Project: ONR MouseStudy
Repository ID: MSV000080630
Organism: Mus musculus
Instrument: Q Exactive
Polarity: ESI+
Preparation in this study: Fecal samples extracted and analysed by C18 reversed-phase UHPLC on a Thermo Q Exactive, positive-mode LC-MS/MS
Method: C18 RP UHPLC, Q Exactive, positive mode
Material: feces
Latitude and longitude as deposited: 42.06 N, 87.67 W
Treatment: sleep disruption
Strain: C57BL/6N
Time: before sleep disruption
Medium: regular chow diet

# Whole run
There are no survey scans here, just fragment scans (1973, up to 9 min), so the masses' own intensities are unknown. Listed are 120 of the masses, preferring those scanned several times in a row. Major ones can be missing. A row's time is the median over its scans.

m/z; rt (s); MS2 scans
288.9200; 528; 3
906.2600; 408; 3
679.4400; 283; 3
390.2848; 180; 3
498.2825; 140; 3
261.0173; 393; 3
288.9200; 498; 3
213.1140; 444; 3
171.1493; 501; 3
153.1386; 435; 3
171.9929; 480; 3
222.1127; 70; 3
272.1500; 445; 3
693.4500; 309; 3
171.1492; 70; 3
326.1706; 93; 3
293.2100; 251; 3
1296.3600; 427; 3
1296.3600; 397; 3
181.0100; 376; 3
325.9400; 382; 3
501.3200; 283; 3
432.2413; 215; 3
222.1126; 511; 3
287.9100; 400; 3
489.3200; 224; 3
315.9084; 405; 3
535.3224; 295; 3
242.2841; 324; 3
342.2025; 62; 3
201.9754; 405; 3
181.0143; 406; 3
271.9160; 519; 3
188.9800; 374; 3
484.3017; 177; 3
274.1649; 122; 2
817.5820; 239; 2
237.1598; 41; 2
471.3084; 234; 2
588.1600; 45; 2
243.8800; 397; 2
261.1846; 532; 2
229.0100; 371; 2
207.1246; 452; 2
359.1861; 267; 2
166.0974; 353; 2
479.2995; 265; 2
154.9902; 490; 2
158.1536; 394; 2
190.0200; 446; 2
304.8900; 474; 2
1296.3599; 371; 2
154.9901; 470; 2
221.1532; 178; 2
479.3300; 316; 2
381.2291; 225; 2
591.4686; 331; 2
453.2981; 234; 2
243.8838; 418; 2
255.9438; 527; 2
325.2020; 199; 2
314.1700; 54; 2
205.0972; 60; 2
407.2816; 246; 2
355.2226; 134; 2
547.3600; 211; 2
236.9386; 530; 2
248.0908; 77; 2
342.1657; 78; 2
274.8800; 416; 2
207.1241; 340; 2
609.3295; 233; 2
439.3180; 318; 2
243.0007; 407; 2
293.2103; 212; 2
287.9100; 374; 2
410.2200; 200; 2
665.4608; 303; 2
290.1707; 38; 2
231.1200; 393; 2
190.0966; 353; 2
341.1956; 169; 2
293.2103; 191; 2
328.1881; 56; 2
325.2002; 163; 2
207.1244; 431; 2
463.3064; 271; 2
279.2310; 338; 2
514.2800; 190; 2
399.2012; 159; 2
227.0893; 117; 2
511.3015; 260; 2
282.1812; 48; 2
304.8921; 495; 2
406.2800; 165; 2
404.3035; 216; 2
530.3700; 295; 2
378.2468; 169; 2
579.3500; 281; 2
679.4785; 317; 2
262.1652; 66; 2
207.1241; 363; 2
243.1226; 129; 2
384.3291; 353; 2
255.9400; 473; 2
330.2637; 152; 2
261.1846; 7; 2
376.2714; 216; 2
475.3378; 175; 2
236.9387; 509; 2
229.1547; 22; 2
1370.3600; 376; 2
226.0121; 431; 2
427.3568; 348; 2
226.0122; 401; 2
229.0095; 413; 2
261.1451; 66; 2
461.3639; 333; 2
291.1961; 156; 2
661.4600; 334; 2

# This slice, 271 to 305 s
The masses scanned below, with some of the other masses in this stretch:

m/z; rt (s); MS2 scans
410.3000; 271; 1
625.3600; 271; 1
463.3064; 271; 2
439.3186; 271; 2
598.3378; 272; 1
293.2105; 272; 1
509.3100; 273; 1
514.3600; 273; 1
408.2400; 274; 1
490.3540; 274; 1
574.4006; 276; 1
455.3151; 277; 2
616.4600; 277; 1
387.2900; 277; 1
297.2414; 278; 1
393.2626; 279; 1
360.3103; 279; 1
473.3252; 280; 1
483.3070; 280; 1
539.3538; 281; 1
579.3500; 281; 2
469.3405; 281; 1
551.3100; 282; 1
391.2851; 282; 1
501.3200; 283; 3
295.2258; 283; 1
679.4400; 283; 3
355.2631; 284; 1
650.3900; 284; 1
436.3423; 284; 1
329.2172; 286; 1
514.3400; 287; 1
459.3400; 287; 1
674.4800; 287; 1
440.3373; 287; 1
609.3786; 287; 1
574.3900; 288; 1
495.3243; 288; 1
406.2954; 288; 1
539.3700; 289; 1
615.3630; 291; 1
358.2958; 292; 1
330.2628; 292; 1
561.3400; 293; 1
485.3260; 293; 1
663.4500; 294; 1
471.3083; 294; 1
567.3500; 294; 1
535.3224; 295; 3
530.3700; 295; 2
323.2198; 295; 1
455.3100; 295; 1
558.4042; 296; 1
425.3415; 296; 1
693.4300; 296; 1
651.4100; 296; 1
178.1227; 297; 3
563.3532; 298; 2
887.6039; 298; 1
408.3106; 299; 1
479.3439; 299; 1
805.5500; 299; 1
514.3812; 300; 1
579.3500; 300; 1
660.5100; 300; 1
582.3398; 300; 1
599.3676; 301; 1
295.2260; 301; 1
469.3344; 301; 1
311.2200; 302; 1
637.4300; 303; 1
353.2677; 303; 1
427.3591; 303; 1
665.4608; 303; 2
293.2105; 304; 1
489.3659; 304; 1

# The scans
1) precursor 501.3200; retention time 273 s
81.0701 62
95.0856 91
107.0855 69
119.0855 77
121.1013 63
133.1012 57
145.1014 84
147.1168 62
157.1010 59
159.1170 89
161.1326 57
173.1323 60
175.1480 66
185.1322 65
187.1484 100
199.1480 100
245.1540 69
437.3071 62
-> The ion is C30H45O6+. Estimated probability 1.00. Likely class: Prenol lipids.
Peak formulas, by exact mass:
m/z 81.0701 C6H9+
m/z 95.0856 C7H11+
m/z 107.0855 C8H11+
m/z 119.0855 C9H11+
m/z 145.1014 C11H13+
m/z 147.1168 C11H15+
m/z 157.1010 C12H13+
m/z 159.1170 C12H15+
m/z 161.1326 C12H17+
m/z 173.1323 C13H17+
m/z 175.1480 C13H19+
m/z 185.1322 C14H17+
m/z 187.1484 C14H19+
m/z 199.1480 C15H19+
m/z 245.1540 C16H21O2+
m/z 437.3071 C29H41O3+ (CH2O2 + H2O lost)

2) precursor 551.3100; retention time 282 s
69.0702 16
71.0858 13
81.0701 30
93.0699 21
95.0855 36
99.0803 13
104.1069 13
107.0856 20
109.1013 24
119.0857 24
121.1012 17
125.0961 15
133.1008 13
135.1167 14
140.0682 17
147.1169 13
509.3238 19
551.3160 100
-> Fragments with one fitting formula: 147.1169 C11H15+, 135.1167 C10H15+, 119.0857 C9H11+, 109.1013 C8H13+, 107.0856 C8H11+, 104.1069 C5H14NO+, 95.0855 C7H11+, 93.0699 C7H9+, 81.0701 C6H9+, 71.0858 C5H11+, 69.0702 C5H9+. Commonly read as 104.1069 (choline), though other structures fit. Formula candidates: C32H43N2O6+, score 0.10.

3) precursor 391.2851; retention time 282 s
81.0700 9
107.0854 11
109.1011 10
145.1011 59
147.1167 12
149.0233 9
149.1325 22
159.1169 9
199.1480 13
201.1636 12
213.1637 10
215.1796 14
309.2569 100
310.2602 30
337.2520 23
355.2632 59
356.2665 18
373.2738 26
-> Neutral formula C24H38O4 ([M+H]+); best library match 12-Ketolithocholic acid, SMILES CC(CCC(=O)O)C1CCC2C3CCC4CC(O)CCC4(C)C3CC(=O)C12C. Compound class: Steroids and steroid derivatives.
Peak formulas, by exact mass:
m/z 81.0700 C6H9+
m/z 107.0854 C8H11+
m/z 109.1011 C8H13+
m/z 145.1011 C11H13+
m/z 147.1167 C11H15+
m/z 149.1325 C11H17+
m/z 159.1169 C12H15+
m/z 199.1480 C15H19+ (C9H20O4 lost)
m/z 201.1636 C15H21+ (C9H18O4 lost)
m/z 213.1637 C16H21+ (C8H18O4 lost)
m/z 215.1796 C16H23+ (C8H16O4 lost)
m/z 309.2569 C23H33+
m/z 337.2520 C24H33O+ (3 H2O lost)
m/z 355.2632 C24H35O2+ (2 H2O lost)
m/z 373.2738 C24H37O3+ (H2O lost)

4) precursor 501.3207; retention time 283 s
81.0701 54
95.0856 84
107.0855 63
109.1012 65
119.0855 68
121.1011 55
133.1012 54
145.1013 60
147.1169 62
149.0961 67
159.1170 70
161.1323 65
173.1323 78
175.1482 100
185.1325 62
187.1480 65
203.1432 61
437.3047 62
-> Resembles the [M+H]+ spectrum of ilexgeninA (CC1CCC2(C(=O)O)CCC3(C)C(=CCC4C5(C)CCC(O)C(C)(C(=O)O)C5CCC43C)C2C1(C)O, m/z 503.3367); the precursor differs by -H2. Likely C30H44O6, observed as [M+H]+. The link is tentative.
Peak formulas, by exact mass:
m/z 81.0701 C6H9+
m/z 95.0856 C7H11+
m/z 107.0855 C8H11+
m/z 109.1012 C8H13+
m/z 119.0855 C9H11+
m/z 145.1013 C11H13+
m/z 147.1169 C11H15+
m/z 159.1170 C12H15+
m/z 161.1323 C12H17+
m/z 173.1323 C13H17+
m/z 175.1482 C13H19+
m/z 185.1325 C14H17+
m/z 187.1480 C14H19+
m/z 437.3047 C29H41O3+ (CH2O2 + H2O lost)

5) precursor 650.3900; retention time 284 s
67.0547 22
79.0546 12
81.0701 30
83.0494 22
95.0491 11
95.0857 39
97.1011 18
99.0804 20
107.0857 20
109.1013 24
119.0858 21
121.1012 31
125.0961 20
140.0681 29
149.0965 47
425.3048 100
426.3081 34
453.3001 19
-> The ion is C35H56NO10+. A better scan would help confirm this. Estimated probability 0.91.
Peak formulas, by exact mass:
m/z 67.0547 C5H7+
m/z 79.0546 C6H7+
m/z 81.0701 C6H9+
m/z 83.0494 C5H7O+
m/z 95.0491 C6H7O+
m/z 95.0857 C7H11+
m/z 97.1011 C7H13+
m/z 99.0804 C6H11O+
m/z 107.0857 C8H11+
m/z 109.1013 C8H13+
m/z 119.0858 C9H11+
m/z 125.0961 C8H13O+
m/z 149.0965 C10H13O+
m/z 425.3048 C28H41O3+
m/z 453.3001 C29H41O4+ (C6H15NO6 lost)

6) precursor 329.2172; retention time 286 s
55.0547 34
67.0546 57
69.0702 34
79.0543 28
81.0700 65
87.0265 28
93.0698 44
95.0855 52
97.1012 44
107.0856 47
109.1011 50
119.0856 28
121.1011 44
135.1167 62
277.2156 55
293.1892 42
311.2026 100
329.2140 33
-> Fragments with one fitting formula: 119.0856 C9H11+, 109.1011 C8H13+, 107.0856 C8H11+, 97.1012 C7H13+, 95.0855 C7H11+, 93.0698 C7H9+, 81.0700 C6H9+, 79.0543 C6H7+, 69.0702 C5H9+, 67.0546 C5H7+, 55.0547 C4H7+.

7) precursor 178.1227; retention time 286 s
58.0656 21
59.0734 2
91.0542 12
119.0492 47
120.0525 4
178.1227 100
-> The ion is C11H16NO+. Estimated probability 1.00. Likely class: Benzene and substituted derivatives.
Structure candidates for C11H16NO [M]+, most likely first:
(3-formylphenyl)methyl-trimethylazanium, C[N+](C)(C)Cc1cccc(C=O)c1, p=0.34
(2-formylphenyl)methyl-trimethylazanium, C[N+](C)(C)Cc1ccccc1C=O, p=0.27
trimethyl(phenacyl)azanium, C[N+](C)(C)CC(=O)c1ccccc1, p=0.16
(4-formylphenyl)methyl-trimethylazanium, C[N+](C)(C)Cc1ccc(C=O)cc1, p=0.04
other, p=0.19
Peak formulas, by exact mass:
m/z 58.0656 C3H8N+ (C8H8O lost)
m/z 91.0542 C7H7+ (C4H9NO lost)
m/z 119.0492 C8H7O+ (C3H9N lost)
m/z 178.1227 C11H16NO+ precursor

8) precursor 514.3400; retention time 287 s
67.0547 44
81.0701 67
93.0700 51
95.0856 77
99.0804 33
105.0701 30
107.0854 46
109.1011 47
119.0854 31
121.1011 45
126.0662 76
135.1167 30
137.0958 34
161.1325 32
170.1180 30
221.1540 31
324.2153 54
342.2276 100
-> Fragments with one fitting formula: 170.1180 C9H16NO2+, 161.1325 C12H17+, 135.1167 C10H15+, 119.0854 C9H11+, 109.1011 C8H13+, 107.0854 C8H11+, 105.0701 C8H9+, 95.0856 C7H11+, 93.0700 C7H9+, 81.0701 C6H9+, 67.0547 C5H7+.

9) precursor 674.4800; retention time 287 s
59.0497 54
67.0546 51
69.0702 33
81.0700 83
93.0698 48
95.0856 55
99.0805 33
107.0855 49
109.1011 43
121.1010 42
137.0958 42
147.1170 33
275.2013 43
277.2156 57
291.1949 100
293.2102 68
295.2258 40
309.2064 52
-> Fragments with one fitting formula: 147.1170 C11H15+, 109.1011 C8H13+, 107.0855 C8H11+, 95.0856 C7H11+, 93.0698 C7H9+, 81.0700 C6H9+, 69.0702 C5H9+, 67.0546 C5H7+, 59.0497 C3H7O+. Formula candidates: C36H68NO10+, score 0.15.

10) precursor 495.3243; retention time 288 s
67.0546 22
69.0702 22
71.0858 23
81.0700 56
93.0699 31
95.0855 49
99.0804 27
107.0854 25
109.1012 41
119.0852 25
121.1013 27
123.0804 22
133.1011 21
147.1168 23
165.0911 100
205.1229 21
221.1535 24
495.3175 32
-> Fragments with one fitting formula: 147.1168 C11H15+, 119.0852 C9H11+, 109.1012 C8H13+, 107.0854 C8H11+, 95.0855 C7H11+, 93.0699 C7H9+, 81.0700 C6H9+, 71.0858 C5H11+, 69.0702 C5H9+, 67.0546 C5H7+. Formula candidates: C27H47N2O4S+, score 0.34; C35H43O2+, score 0.22.

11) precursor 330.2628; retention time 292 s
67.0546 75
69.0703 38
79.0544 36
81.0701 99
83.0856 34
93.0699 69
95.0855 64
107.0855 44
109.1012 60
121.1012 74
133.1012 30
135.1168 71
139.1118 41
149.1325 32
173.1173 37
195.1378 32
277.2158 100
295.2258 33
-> C18H36NO4+; most likely C18H32O4 as [M+NH4]+. No structure assigned. Estimated probability 0.98.
Peak formulas, by exact mass:
m/z 67.0546 C5H7+
m/z 69.0703 C5H9+
m/z 79.0544 C6H7+
m/z 81.0701 C6H9+
m/z 83.0856 C6H11+
m/z 93.0699 C7H9+
m/z 95.0855 C7H11+
m/z 107.0855 C8H11+
m/z 109.1012 C8H13+
m/z 135.1168 C10H15+
m/z 139.1118 C9H15O+ (C9H21NO3 lost)
m/z 149.1325 C11H17+
m/z 173.1173 C9H17O3+ (C9H19NO lost)
m/z 277.2158 C18H29O2+ (2 H2O + NH3 lost)
m/z 295.2258 C18H31O3+ (H2O + NH3 lost)

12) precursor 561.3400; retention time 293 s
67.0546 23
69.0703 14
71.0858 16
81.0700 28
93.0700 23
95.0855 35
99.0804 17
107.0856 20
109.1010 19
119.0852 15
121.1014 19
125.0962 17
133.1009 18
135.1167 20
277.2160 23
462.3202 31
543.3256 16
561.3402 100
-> Best ion formula, uncertain: C32H49O8+. A better scan would help confirm this. Estimated probability 0.76.
Peak formulas, by exact mass:
m/z 67.0546 C5H7+
m/z 69.0703 C5H9+
m/z 71.0858 C5H11+
m/z 81.0700 C6H9+
m/z 93.0700 C7H9+
m/z 95.0855 C7H11+
m/z 99.0804 C6H11O+
m/z 107.0856 C8H11+
m/z 109.1010 C8H13+
m/z 119.0852 C9H11+
m/z 125.0962 C8H13O+
m/z 135.1167 C10H15+
m/z 277.2160 C18H29O2+
m/z 561.3402 C32H49O8+ precursor

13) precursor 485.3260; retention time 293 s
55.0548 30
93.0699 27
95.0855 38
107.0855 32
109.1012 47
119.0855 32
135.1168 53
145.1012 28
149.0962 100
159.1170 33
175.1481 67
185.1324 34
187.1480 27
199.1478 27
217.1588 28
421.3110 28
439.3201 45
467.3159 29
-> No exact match. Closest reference: Asiatic Acid, CC1CCC2(C(=O)O)CCC3(C)C(=CCC4C5(C)CC(O)C(O)C(C)(CO)C5CCC43C)C2C1C ([M+H-H2O]+ 471.3469), shifted by +13.9793 (+O -H2). Ion formula C30H45O5+. Probably CH2 oxidized to a carbonyl; the site is not known. The link is tentative.
Peak formulas, by exact mass:
m/z 55.0548 C4H7+
m/z 93.0699 C7H9+
m/z 95.0855 C7H11+
m/z 107.0855 C8H11+
m/z 109.1012 C8H13+
m/z 119.0855 C9H11+
m/z 135.1168 C10H15+
m/z 145.1012 C11H13+
m/z 149.0962 C10H13O+
m/z 159.1170 C12H15+
m/z 175.1481 C13H19+
m/z 187.1480 C14H19+
m/z 199.1478 C15H19+
m/z 217.1588 C15H21O+
m/z 421.3110 C29H41O2+ (CH2O2 + H2O lost)
m/z 439.3201 C29H43O3+ (CH2O2 lost)
m/z 467.3159 C30H43O4+ (H2O lost)

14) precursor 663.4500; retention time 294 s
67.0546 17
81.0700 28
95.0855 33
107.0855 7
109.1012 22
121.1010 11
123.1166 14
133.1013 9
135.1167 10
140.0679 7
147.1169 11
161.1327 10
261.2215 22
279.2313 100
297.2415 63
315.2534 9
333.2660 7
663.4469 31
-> Fragments with one fitting formula: 161.1327 C12H17+, 147.1169 C11H15+, 135.1167 C10H15+, 123.1166 C9H15+, 109.1012 C8H13+, 107.0855 C8H11+, 95.0855 C7H11+, 81.0700 C6H9+, 67.0546 C5H7+.

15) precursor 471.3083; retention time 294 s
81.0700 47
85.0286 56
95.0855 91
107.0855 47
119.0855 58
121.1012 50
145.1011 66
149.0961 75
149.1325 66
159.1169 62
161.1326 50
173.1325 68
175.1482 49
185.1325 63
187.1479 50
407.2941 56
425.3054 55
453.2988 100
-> C27H44NaO5+; most likely C27H44O5 as [M+Na]+. No structure assigned. Another ion of the same compound would help confirm this. Estimated probability 0.81.
Peak formulas, by exact mass:
m/z 81.0700 C6H9+
m/z 85.0286 C4H5O2+
m/z 95.0855 C7H11+
m/z 107.0855 C8H11+
m/z 119.0855 C9H11+
m/z 145.1011 C11H13+
m/z 149.0961 C10H13O+
m/z 149.1325 C11H17+
m/z 159.1169 C12H15+
m/z 161.1326 C12H17+
m/z 173.1325 C13H17+
m/z 175.1482 C13H19+
m/z 185.1325 C14H17+
m/z 187.1479 C14H19+
m/z 407.2941 C26H40NaO2+ (CH2O2 + H2O lost)
m/z 425.3054 C26H42NaO3+ (CH2O2 lost)
m/z 453.2988 C27H42NaO4+ (H2O lost)

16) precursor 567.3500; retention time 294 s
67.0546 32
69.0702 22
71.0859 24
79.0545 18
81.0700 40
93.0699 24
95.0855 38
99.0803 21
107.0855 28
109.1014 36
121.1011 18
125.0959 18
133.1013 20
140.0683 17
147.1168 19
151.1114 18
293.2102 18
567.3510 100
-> Fragments with one fitting formula: 147.1168 C11H15+, 109.1014 C8H13+, 107.0855 C8H11+, 95.0855 C7H11+, 93.0699 C7H9+, 81.0700 C6H9+, 79.0545 C6H7+, 71.0859 C5H11+, 69.0702 C5H9+, 67.0546 C5H7+.

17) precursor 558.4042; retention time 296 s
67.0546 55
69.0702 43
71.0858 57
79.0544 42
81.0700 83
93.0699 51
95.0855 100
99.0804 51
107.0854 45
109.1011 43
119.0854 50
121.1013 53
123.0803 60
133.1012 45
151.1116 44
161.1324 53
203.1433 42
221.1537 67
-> Fragments with one fitting formula: 161.1324 C12H17+, 119.0854 C9H11+, 109.1011 C8H13+, 107.0854 C8H11+, 95.0855 C7H11+, 93.0699 C7H9+, 81.0700 C6H9+, 79.0544 C6H7+, 71.0858 C5H11+, 69.0702 C5H9+, 67.0546 C5H7+.

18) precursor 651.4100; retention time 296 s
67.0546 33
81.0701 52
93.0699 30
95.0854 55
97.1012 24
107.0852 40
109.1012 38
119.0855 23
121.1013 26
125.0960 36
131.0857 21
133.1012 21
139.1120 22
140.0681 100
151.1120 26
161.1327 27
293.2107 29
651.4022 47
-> Fragments with one fitting formula: 161.1327 C12H17+, 151.1120 C10H15O+, 139.1120 C9H15O+, 131.0857 C10H11+, 119.0855 C9H11+, 109.1012 C8H13+, 107.0852 C8H11+, 97.1012 C7H13+, 95.0854 C7H11+, 93.0699 C7H9+, 81.0701 C6H9+, 67.0546 C5H7+.

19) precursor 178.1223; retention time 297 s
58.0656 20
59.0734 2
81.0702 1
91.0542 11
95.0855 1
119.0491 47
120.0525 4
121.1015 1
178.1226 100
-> The ion is C11H16NO+. Estimated probability 1.00. Likely class: Benzene and substituted derivatives.
Structure candidates for C11H16NO [M]+, most likely first:
(3-formylphenyl)methyl-trimethylazanium, C[N+](C)(C)Cc1cccc(C=O)c1, p=0.34
(2-formylphenyl)methyl-trimethylazanium, C[N+](C)(C)Cc1ccccc1C=O, p=0.27
trimethyl(phenacyl)azanium, C[N+](C)(C)CC(=O)c1ccccc1, p=0.16
(4-formylphenyl)methyl-trimethylazanium, C[N+](C)(C)Cc1ccc(C=O)cc1, p=0.04
other, p=0.19
Peak formulas, by exact mass:
m/z 58.0656 C3H8N+ (C8H8O lost)
m/z 91.0542 C7H7+ (C4H9NO lost)
m/z 119.0491 C8H7O+ (C3H9N lost)
m/z 178.1226 C11H16NO+ precursor

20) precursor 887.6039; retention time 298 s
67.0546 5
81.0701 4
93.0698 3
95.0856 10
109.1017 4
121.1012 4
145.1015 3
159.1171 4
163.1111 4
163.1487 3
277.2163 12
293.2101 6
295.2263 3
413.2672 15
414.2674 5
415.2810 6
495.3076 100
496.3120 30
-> Fragments with one fitting formula: 95.0856 C7H11+, 67.0546 C5H7+.

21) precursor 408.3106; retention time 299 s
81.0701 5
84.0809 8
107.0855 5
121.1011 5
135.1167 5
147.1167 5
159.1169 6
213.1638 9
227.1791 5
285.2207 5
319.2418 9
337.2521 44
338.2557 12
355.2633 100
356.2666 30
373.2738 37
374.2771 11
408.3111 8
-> The ion is C24H42NO4+. Estimated probability 1.00. Likely class: Steroids and steroid derivatives.
Peak formulas, by exact mass:
m/z 81.0701 C6H9+
m/z 107.0855 C8H11+
m/z 135.1167 C10H15+
m/z 147.1167 C11H15+
m/z 159.1169 C12H15+
m/z 213.1638 C16H21+
m/z 319.2418 C24H31+
m/z 337.2521 C24H33O+
m/z 355.2633 C24H35O2+ (2 H2O + NH3 lost)
m/z 373.2738 C24H37O3+ (H2O + NH3 lost)
m/z 408.3111 C24H42NO4+ precursor

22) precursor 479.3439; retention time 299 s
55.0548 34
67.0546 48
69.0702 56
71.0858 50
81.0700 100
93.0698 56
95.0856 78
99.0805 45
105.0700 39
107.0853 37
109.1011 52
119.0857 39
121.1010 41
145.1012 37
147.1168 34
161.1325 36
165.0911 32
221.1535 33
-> Fragments with one fitting formula: 161.1325 C12H17+, 147.1168 C11H15+, 145.1012 C11H13+, 119.0857 C9H11+, 109.1011 C8H13+, 107.0853 C8H11+, 105.0700 C8H9+, 95.0856 C7H11+, 93.0698 C7H9+, 81.0700 C6H9+, 71.0858 C5H11+, 69.0702 C5H9+, 67.0546 C5H7+, 55.0548 C4H7+.

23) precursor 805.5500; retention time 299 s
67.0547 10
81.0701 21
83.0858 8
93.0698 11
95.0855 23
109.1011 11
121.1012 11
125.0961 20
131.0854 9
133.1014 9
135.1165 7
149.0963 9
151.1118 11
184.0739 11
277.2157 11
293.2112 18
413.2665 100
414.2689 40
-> Fragments with one fitting formula: 149.0963 C10H13O+, 135.1165 C10H15+, 131.0854 C10H11+, 109.1011 C8H13+, 95.0855 C7H11+, 93.0698 C7H9+, 83.0858 C6H11+, 81.0701 C6H9+, 67.0547 C5H7+.

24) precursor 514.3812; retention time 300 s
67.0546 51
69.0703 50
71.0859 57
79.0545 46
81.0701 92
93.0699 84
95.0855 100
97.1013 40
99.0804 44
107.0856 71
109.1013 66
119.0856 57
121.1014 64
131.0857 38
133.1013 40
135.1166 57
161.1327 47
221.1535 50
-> Fragments with one fitting formula: 161.1327 C12H17+, 135.1166 C10H15+, 131.0857 C10H11+, 119.0856 C9H11+, 109.1013 C8H13+, 107.0856 C8H11+, 97.1013 C7H13+, 95.0855 C7H11+, 93.0699 C7H9+, 81.0701 C6H9+, 79.0545 C6H7+, 71.0859 C5H11+, 69.0703 C5H9+, 67.0546 C5H7+.

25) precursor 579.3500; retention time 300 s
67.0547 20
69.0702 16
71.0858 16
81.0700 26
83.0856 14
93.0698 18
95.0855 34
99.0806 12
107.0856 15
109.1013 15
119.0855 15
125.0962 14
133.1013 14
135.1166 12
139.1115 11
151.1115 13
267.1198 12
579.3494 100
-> C32H51O9+ fits the precursor's mass; [M+H]+ of C32H50O9. Structure not assigned.
Peak formulas, by exact mass:
m/z 67.0547 C5H7+
m/z 69.0702 C5H9+
m/z 71.0858 C5H11+
m/z 81.0700 C6H9+
m/z 83.0856 C6H11+
m/z 93.0698 C7H9+
m/z 95.0855 C7H11+
m/z 99.0806 C6H11O+
m/z 107.0856 C8H11+
m/z 109.1013 C8H13+
m/z 119.0855 C9H11+
m/z 125.0962 C8H13O+
m/z 135.1166 C10H15+
m/z 139.1115 C9H15O+
m/z 151.1115 C10H15O+
m/z 579.3494 C32H51O9+ precursor

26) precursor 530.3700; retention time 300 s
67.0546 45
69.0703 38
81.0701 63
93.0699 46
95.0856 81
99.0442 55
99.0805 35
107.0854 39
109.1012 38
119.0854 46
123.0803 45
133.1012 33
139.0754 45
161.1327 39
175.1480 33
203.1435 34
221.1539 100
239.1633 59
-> Fragments with one fitting formula: 161.1327 C12H17+, 119.0854 C9H11+, 109.1012 C8H13+, 107.0854 C8H11+, 95.0856 C7H11+, 93.0699 C7H9+, 81.0701 C6H9+, 69.0703 C5H9+, 67.0546 C5H7+. Formula candidates: C28H52NO8+, score 0.28. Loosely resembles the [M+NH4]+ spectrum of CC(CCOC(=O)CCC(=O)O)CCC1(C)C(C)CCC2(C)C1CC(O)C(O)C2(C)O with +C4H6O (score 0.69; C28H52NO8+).

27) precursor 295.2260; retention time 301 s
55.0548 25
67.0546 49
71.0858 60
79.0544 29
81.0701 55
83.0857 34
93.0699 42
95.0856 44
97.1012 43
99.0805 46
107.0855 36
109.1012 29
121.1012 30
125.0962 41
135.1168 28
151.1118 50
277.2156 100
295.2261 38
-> The ion is C18H31O3+. Estimated probability 1.00.
Peak formulas, by exact mass:
m/z 55.0548 C4H7+
m/z 67.0546 C5H7+
m/z 71.0858 C5H11+
m/z 79.0544 C6H7+
m/z 81.0701 C6H9+
m/z 83.0857 C6H11+
m/z 93.0699 C7H9+
m/z 95.0856 C7H11+
m/z 97.1012 C7H13+ (C11H18O3 lost)
m/z 99.0805 C6H11O+ (C12H20O2 lost)
m/z 107.0855 C8H11+ (C10H20O3 lost)
m/z 109.1012 C8H13+ (C10H18O3 lost)
m/z 125.0962 C8H13O+ (C10H18O2 lost)
m/z 135.1168 C10H15+ (C8H16O3 lost)
m/z 151.1118 C10H15O+ (C8H16O2 lost)
m/z 277.2156 C18H29O2+ (H2O lost)
m/z 295.2261 C18H31O3+ precursor

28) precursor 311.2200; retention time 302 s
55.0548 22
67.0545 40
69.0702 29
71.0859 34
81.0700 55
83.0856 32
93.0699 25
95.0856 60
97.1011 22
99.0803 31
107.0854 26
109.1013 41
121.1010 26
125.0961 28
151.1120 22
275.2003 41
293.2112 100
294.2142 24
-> The ion is C18H31O4+. Estimated probability 1.00.
Peak formulas, by exact mass:
m/z 55.0548 C4H7+
m/z 67.0545 C5H7+
m/z 69.0702 C5H9+
m/z 71.0859 C5H11+
m/z 81.0700 C6H9+
m/z 83.0856 C6H11+
m/z 93.0699 C7H9+
m/z 95.0856 C7H11+
m/z 97.1011 C7H13+
m/z 99.0803 C6H11O+
m/z 107.0854 C8H11+
m/z 109.1013 C8H13+
m/z 125.0961 C8H13O+ (C10H18O3 lost)
m/z 151.1120 C10H15O+ (C8H16O3 lost)
m/z 275.2003 C18H27O2+ (2 H2O lost)
m/z 293.2112 C18H29O3+ (H2O lost)

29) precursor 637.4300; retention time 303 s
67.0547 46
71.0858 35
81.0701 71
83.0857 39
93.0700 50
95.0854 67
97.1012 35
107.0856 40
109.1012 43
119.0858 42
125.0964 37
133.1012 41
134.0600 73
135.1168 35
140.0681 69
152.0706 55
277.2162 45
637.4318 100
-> Best ion formula, uncertain: C36H61O9+. Estimated probability 0.80.
Peak formulas, by exact mass:
m/z 67.0547 C5H7+
m/z 71.0858 C5H11+
m/z 81.0701 C6H9+
m/z 83.0857 C6H11+
m/z 93.0700 C7H9+
m/z 95.0854 C7H11+
m/z 97.1012 C7H13+
m/z 107.0856 C8H11+
m/z 109.1012 C8H13+
m/z 119.0858 C9H11+
m/z 125.0964 C8H13O+
m/z 135.1168 C10H15+
m/z 277.2162 C18H29O2+
m/z 637.4318 C36H61O9+ precursor

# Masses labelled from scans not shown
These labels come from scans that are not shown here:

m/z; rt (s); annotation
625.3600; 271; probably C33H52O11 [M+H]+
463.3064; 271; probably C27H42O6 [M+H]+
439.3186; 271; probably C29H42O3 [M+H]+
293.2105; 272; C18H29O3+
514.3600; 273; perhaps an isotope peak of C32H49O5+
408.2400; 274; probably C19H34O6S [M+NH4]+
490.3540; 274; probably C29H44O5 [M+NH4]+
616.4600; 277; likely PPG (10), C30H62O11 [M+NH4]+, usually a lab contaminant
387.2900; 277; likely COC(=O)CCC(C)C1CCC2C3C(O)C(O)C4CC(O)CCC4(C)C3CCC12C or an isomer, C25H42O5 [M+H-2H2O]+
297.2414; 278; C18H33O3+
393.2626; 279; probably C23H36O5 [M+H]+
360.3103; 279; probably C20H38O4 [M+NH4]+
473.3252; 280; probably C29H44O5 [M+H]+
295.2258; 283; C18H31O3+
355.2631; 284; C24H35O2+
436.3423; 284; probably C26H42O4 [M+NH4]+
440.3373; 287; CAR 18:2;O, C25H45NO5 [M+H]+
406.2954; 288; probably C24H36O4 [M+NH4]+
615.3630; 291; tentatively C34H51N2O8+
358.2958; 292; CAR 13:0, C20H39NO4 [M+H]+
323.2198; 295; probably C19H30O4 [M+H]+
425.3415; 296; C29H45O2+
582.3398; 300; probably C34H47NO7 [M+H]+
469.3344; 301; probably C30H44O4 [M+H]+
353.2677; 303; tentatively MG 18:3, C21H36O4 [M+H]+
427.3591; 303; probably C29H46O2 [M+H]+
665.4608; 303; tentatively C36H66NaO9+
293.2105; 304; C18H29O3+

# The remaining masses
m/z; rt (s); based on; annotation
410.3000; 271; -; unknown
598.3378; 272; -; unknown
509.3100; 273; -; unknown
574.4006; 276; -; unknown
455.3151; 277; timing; probably [M+H-H2O]+ of the molecule that gives 473.3252 (C29H44O5)
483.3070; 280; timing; probably [M+H-H2O]+ of the molecule that gives 501.3200 (C30H44O6)
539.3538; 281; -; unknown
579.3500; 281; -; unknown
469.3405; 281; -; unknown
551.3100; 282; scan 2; unknown
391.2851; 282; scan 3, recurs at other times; putatively 12-Ketolithocholic acid, C24H38O4 [M+H]+ (perhaps background, or a peak's tail)
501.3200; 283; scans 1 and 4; probably C30H44O6 [M+H]+
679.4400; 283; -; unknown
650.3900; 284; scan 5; probably C35H56NO10+
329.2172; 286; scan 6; unknown
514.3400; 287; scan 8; unknown
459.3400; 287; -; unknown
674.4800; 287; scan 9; unknown
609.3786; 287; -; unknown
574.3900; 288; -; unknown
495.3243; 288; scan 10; unknown
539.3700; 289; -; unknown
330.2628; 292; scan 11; probably C18H32O4 [M+NH4]+
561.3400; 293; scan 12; tentatively C32H49O8+
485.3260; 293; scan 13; C30H45O5+
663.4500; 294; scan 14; unknown
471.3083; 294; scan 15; probably C27H44O5 [M+Na]+
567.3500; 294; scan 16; unknown
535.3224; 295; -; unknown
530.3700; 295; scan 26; unknown
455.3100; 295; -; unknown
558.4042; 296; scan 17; unknown
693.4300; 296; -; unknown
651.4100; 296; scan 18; unknown
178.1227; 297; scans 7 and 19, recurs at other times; C11H16NO+ (perhaps background, or a peak's tail)
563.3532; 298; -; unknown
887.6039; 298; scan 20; unknown
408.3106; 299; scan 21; C24H42NO4+
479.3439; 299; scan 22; unknown
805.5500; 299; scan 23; unknown
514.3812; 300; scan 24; unknown
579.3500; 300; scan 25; probably C32H50O9 [M+H]+
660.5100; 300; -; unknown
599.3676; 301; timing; probably [M+NH4]+ of the molecule that gives 582.3398 (C34H47NO7)
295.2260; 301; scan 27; C18H31O3+
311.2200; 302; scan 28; C18H31O4+
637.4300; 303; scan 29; tentatively C36H61O9+
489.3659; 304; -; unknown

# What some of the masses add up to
- At 280 s, 2 masses probably come from one molecule, C29H44O5: 473.3252 [M+H]+ and 455.3151 [M+H-H2O]+.
- At 283 s, 2 masses probably come from one molecule, C30H44O6: 501.3200 [M+H]+ and 483.3070 [M+H-H2O]+.
- At 300 s, 2 masses probably come from one molecule, C34H47NO7: 582.3398 [M+H]+ and 599.3676 [M+NH4]+.